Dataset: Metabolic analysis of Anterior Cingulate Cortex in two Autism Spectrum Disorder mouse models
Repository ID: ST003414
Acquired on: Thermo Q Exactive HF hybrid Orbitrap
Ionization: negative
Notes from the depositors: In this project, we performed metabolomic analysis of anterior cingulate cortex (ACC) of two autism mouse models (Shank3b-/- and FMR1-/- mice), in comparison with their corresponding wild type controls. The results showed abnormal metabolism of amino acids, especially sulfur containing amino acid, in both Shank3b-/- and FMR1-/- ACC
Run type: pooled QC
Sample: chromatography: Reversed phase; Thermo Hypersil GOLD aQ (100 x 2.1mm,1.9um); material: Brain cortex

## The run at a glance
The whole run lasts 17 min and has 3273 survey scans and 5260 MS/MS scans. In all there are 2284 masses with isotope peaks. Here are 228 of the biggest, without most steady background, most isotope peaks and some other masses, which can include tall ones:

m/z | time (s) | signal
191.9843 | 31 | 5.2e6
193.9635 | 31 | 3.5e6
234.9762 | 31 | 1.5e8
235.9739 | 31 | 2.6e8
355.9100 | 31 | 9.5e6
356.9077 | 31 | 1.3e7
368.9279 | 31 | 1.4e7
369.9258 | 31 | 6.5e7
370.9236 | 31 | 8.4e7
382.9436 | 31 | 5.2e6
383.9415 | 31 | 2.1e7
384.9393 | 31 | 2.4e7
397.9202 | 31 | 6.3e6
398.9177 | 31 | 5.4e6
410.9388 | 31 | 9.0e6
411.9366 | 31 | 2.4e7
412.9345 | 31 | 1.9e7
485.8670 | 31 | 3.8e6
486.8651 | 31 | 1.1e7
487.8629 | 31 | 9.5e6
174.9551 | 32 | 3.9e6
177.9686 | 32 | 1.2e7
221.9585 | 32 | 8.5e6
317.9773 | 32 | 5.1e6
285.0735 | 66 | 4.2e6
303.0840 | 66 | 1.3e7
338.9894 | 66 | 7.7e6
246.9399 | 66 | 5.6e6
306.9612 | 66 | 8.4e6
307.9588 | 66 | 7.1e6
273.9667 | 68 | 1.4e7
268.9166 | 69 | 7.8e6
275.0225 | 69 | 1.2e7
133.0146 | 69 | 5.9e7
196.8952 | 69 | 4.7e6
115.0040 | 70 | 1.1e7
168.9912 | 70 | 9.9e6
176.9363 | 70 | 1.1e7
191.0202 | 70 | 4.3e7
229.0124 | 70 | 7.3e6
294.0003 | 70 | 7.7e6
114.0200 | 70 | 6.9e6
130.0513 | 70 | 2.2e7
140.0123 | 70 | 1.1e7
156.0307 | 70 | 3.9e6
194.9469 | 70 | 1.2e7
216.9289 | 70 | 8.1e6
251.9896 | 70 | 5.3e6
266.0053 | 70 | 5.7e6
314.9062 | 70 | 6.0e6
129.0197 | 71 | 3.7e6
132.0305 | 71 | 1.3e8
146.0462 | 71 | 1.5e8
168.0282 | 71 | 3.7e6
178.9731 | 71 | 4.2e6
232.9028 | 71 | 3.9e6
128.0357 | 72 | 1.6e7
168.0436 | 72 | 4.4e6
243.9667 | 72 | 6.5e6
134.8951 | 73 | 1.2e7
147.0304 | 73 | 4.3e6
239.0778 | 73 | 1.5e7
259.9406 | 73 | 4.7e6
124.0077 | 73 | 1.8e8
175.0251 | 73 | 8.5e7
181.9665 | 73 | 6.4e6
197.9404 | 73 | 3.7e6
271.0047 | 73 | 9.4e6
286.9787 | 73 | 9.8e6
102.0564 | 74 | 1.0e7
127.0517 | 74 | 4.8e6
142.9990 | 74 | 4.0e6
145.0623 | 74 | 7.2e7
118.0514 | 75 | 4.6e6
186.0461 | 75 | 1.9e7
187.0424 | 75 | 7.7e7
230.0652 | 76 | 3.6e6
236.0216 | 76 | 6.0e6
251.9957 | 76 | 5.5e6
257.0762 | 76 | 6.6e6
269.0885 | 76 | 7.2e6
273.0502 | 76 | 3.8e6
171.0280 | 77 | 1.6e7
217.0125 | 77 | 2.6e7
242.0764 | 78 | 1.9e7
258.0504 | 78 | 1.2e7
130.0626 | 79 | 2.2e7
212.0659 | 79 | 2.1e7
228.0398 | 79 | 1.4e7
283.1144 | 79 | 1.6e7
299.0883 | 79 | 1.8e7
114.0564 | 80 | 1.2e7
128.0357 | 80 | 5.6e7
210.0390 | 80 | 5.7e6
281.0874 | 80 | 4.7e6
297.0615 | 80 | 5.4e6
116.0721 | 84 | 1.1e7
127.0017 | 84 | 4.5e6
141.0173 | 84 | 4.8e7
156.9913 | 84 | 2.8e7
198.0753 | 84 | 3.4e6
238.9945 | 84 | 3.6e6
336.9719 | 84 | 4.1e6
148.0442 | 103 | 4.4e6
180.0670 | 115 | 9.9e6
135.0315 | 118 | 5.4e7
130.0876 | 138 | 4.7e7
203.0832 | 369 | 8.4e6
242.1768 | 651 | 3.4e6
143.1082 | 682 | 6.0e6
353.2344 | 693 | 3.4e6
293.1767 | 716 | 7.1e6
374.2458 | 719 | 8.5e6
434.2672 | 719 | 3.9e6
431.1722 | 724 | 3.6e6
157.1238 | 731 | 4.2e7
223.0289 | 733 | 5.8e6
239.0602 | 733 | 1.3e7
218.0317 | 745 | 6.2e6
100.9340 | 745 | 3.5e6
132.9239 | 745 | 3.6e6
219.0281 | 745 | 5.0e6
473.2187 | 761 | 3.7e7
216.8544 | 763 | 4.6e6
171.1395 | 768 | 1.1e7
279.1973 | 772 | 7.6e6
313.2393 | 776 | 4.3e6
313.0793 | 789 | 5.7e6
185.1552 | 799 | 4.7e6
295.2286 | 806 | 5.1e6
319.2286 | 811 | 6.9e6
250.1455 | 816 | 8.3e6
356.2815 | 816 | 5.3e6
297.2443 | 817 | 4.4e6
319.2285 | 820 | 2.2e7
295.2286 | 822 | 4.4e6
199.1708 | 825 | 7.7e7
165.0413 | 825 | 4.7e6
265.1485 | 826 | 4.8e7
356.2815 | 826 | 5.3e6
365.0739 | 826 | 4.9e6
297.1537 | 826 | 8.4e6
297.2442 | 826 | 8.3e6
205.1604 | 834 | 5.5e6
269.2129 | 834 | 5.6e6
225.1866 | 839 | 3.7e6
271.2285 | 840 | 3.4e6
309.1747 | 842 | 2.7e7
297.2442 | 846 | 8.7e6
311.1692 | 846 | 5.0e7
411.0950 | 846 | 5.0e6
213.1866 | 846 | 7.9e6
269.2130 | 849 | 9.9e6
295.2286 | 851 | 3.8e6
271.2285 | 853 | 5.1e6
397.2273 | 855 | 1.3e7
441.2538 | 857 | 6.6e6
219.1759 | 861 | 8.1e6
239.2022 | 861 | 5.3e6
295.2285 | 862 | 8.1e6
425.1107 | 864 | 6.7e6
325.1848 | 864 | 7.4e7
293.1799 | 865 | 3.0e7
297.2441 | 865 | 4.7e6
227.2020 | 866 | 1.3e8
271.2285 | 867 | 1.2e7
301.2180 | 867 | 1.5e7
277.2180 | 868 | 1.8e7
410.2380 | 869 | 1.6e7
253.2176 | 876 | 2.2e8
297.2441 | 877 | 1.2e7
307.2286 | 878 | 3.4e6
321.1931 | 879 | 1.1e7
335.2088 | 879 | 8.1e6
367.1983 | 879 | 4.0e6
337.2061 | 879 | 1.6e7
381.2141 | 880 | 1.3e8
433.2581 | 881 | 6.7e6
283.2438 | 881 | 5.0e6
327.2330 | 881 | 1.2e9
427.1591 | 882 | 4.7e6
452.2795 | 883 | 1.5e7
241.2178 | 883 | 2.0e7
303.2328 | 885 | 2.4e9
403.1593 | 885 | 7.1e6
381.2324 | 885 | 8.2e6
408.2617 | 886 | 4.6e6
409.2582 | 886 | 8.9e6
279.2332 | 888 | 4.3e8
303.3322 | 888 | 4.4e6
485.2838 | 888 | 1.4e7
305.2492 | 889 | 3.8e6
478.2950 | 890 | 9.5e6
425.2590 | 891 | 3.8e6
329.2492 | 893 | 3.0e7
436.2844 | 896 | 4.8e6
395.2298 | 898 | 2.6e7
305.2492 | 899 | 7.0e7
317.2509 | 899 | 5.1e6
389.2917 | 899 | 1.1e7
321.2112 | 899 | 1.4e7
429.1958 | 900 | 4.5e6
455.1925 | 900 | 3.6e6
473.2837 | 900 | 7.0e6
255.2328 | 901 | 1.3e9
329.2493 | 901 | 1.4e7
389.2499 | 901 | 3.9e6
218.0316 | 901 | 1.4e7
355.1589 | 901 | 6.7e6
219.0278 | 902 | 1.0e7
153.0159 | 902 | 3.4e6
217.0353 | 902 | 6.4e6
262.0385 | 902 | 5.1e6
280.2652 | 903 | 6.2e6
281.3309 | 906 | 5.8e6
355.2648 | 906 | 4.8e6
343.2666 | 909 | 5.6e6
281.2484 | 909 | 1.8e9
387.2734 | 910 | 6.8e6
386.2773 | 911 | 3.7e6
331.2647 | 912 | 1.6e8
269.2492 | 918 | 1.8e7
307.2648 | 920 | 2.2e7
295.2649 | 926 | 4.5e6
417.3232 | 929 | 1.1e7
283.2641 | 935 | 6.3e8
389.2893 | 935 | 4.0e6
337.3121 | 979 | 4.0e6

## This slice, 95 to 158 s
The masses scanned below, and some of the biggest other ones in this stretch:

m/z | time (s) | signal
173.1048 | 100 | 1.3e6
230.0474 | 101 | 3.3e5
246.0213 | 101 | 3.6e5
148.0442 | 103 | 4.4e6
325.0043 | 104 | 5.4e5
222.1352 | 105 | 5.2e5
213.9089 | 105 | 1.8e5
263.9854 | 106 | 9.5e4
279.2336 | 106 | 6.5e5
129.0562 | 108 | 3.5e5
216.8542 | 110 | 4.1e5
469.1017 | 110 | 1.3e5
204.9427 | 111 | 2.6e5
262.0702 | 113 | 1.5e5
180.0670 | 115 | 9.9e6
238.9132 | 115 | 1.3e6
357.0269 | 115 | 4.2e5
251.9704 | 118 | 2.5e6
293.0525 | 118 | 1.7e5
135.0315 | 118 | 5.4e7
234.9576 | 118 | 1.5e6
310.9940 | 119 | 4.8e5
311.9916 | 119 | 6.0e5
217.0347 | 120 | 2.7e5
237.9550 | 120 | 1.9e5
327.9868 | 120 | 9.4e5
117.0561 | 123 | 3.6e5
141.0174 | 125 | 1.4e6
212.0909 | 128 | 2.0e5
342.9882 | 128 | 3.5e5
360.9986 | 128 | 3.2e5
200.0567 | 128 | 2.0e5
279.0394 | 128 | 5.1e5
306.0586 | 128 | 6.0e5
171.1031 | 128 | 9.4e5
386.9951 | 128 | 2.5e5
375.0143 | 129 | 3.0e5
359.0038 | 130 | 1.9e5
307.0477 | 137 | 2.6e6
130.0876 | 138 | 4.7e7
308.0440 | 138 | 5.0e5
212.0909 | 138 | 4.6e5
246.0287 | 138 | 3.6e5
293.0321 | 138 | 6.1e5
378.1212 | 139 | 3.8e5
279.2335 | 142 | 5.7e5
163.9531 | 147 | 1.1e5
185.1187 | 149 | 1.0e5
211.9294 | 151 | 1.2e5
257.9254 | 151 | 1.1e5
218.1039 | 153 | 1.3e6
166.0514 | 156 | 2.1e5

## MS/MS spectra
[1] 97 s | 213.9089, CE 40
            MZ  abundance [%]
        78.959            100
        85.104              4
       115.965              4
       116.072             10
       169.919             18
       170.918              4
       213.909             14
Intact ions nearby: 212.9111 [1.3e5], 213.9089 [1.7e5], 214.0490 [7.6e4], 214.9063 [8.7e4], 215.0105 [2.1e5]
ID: Reads as inorganic or metal-containing ion. Estimated probability 0.80.

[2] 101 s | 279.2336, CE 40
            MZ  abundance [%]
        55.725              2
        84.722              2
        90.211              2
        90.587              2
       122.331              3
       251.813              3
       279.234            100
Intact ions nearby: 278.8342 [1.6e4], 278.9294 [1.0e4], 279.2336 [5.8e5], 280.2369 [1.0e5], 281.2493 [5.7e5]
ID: Tentative composition C18H31O2-. This scan alone may not settle the call.

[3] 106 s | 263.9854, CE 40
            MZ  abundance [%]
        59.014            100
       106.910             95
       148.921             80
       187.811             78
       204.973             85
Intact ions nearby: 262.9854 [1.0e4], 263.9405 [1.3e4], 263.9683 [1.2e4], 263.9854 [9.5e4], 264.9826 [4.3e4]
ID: Reads as inorganic or metal-containing ion. Estimated probability 0.65.

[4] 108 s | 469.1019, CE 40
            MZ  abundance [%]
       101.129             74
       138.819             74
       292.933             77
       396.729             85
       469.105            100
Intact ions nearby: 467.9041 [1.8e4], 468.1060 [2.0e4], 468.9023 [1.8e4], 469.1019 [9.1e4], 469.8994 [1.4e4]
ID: Reads as inorganic or metal-containing ion. Estimated probability 0.65.

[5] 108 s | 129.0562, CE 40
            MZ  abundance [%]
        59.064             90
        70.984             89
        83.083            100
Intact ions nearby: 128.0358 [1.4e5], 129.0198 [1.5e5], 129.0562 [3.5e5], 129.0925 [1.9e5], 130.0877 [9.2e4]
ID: Tentative composition C6H9O3-. Some main peaks are unassigned, so the spectrum may be mixed. The spectrum may be mixed.

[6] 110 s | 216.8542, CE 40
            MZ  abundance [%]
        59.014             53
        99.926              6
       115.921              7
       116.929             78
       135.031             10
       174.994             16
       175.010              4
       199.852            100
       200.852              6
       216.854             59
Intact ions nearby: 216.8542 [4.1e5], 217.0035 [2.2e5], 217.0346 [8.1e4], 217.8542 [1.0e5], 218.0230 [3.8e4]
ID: Reads as inorganic or metal-containing ion. Estimated probability 0.80.

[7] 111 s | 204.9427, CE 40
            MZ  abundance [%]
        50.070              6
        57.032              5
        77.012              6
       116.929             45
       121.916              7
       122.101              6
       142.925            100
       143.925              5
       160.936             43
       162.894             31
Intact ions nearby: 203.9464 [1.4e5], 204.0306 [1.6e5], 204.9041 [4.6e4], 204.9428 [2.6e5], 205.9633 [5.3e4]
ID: Reads as inorganic or metal-containing ion. Estimated probability 0.80.

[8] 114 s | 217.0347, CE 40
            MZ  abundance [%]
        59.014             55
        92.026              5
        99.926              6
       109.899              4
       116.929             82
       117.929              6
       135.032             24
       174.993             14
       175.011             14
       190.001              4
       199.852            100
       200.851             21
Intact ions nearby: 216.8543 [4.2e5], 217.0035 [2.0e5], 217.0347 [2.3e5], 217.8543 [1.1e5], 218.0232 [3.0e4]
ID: No annotation. The spectrum may be mixed.

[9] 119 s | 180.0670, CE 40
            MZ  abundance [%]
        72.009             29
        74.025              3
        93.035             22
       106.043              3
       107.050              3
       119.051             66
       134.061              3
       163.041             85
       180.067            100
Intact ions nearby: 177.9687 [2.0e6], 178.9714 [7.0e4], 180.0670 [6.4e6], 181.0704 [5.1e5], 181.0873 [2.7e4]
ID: C9H11NO3, seen as [M-H]-. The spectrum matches Tyrosine, NC(Cc1ccc(O)cc1)C(=O)O (MSI level 2). No standard was run, so an isomer is possible. (Carboxylic acids and derivatives).
Annotated peaks: m/z 72.009 C2H2NO2- | m/z 74.025 C2H4NO2- glycinate | m/z 93.035 C6H5O- (piece *c1ccc(O)cc1) | m/z 107.050 C7H7O- (piece *Cc1ccc(O)cc1) | m/z 119.051 C8H7O- | m/z 134.061 C8H8NO- | m/z 163.041 C9H7O3- | m/z 180.067 C9H10NO3- precursor

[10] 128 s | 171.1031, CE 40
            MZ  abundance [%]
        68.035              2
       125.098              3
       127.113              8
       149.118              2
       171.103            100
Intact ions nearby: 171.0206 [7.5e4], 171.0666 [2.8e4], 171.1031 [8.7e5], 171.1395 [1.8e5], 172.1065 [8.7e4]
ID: Ion formula C9H15O3-; adduct and structure open. Estimated probability 0.99.
Annotated peaks: m/z 125.098 C8H13O- | m/z 127.113 C8H15O- | m/z 171.103 C9H15O3- precursor

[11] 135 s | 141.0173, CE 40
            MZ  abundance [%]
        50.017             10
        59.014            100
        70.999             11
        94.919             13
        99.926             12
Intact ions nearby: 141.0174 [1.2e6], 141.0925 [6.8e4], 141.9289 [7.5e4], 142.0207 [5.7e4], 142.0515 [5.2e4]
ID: Tentative composition C4H4F3O2-. Estimated probability 0.54.
Candidates for C4H5F3O2 [M-H]-, with the chance of each: CCOC(=O)C(F)(F)F, p=28% | other, p=72%
Annotated peaks: m/z 59.014 C2H3O2-

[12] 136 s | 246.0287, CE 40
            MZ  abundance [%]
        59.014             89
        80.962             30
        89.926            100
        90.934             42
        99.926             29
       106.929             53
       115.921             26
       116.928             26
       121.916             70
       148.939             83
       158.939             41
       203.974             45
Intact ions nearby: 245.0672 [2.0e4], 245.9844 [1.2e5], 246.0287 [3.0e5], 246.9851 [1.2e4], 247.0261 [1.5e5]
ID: Reads as inorganic or metal-containing ion. Estimated probability 0.80.

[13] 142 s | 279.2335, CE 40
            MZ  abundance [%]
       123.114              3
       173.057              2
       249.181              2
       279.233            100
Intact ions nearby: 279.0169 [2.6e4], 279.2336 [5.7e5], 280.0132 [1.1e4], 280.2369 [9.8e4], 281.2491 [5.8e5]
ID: Ion formula C18H31O2-; adduct and structure open.

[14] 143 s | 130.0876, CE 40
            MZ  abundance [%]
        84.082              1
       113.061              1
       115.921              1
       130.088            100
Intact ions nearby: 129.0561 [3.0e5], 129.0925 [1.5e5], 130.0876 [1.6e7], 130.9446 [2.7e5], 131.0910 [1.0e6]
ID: Ion formula C6H12NO2-; adduct and structure open. Estimated probability 1.00. Likely class: Carboxylic acids and derivatives.
Annotated peaks: m/z 84.082 C5H10N- | m/z 113.061 C6H9O2- | m/z 130.088 C6H12NO2- precursor

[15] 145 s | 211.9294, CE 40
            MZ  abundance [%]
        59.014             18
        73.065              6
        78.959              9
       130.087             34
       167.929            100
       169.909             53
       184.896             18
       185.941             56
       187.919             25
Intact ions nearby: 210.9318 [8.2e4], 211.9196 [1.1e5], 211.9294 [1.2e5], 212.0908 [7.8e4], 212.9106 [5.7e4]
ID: Reads as inorganic or metal-containing ion. Estimated probability 0.80. The spectrum may be mixed.

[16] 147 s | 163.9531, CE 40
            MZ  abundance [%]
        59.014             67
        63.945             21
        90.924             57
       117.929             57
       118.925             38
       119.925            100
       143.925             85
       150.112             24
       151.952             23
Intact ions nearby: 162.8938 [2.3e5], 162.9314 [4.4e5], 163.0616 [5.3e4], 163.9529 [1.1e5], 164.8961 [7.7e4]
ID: Reads as inorganic or metal-containing ion. Estimated probability 0.80.

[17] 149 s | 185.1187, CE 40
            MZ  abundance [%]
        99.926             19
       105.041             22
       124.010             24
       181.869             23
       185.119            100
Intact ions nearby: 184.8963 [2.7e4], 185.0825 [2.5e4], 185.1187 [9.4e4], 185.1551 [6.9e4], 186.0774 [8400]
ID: Ion formula C10H17O3-; adduct and structure open. The spectrum may be mixed.

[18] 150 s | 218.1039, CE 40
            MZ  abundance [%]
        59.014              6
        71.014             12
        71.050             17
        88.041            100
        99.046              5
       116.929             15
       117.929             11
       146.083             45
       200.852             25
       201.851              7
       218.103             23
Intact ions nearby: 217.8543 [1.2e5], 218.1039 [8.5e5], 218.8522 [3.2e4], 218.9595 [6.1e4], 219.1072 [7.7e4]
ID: C9H17NO5, [M-H]-: pantothenic acid or an isomer (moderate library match). CC(C)(CO)C(O)C(=O)NCCC(=O)O. (Organic oxygen compounds / Organooxygen compounds).
Annotated peaks: m/z 59.014 C2H3O2- | m/z 71.014 C3H3O2- | m/z 71.050 C4H7O- | m/z 88.041 C3H6NO2- | m/z 99.046 C5H7O2- | m/z 146.083 C6H12NO3- | m/z 218.103 C9H16NO5- precursor

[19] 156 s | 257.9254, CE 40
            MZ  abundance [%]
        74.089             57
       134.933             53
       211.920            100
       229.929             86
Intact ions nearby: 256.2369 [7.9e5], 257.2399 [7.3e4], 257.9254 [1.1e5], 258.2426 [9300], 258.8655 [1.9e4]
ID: Reads as inorganic or metal-containing ion. Estimated probability 0.65.

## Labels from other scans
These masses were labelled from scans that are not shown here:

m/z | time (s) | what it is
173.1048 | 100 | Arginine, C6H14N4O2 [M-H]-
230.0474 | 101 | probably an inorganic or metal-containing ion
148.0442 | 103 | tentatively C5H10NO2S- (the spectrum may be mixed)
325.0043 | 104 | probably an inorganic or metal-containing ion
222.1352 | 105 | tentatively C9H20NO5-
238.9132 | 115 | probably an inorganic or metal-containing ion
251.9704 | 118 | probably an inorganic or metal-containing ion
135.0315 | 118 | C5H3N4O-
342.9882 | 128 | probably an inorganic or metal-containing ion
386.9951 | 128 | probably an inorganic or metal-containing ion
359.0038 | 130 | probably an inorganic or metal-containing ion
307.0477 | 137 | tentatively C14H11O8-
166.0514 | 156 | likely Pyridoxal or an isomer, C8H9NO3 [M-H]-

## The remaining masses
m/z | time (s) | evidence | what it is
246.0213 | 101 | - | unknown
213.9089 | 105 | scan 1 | probably an inorganic or metal-containing ion
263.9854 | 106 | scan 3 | probably an inorganic or metal-containing ion
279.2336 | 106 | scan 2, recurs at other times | tentatively C18H31O2- (perhaps background, or a peak's tail)
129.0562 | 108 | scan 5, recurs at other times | tentatively C6H9O3- (the spectrum may be mixed) (perhaps background, or a peak's tail)
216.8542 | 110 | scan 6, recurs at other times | probably an inorganic or metal-containing ion (perhaps background, or a peak's tail)
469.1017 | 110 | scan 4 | probably an inorganic or metal-containing ion
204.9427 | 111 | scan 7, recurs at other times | probably an inorganic or metal-containing ion (perhaps background, or a peak's tail)
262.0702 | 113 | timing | probably [M-H+CH3COONa]- of the molecule that gives 180.0670 (putatively Tyrosine)
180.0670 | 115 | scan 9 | putatively Tyrosine, C9H11NO3 [M-H]-
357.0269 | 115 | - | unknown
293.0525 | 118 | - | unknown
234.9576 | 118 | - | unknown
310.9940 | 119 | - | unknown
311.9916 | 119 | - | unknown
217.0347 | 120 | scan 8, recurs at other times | unknown (perhaps background, or a peak's tail)
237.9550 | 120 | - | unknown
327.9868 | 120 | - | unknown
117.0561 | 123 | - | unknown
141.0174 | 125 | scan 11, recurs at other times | tentatively C4H4F3O2- (perhaps background, or a peak's tail)
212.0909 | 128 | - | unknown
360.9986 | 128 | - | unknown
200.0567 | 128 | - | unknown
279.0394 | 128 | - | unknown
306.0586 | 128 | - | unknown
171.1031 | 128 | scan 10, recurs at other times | C9H15O3- (perhaps background, or a peak's tail)
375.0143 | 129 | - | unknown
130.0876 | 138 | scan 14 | C6H12NO2-
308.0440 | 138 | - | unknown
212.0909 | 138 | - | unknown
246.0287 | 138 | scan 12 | probably an inorganic or metal-containing ion
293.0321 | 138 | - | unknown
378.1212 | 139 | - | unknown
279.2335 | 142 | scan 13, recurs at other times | probably C18H31O2- (perhaps background, or a peak's tail)
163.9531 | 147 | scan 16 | probably an inorganic or metal-containing ion
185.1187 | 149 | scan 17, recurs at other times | probably C10H17O3- (the spectrum may be mixed) (perhaps background, or a peak's tail)
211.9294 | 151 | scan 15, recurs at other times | probably an inorganic or metal-containing ion (perhaps background, or a peak's tail)
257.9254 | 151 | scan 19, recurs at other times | probably an inorganic or metal-containing ion (perhaps background, or a peak's tail)
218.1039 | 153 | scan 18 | tentatively pantothenic acid or an isomer, C9H17NO5 [M-H]-

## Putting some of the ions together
- At 115 s, 2 masses probably come from one molecule, putatively Tyrosine (C9H11NO3): 180.0670 [M-H]- and 262.0702 [M-H+CH3COONa]-.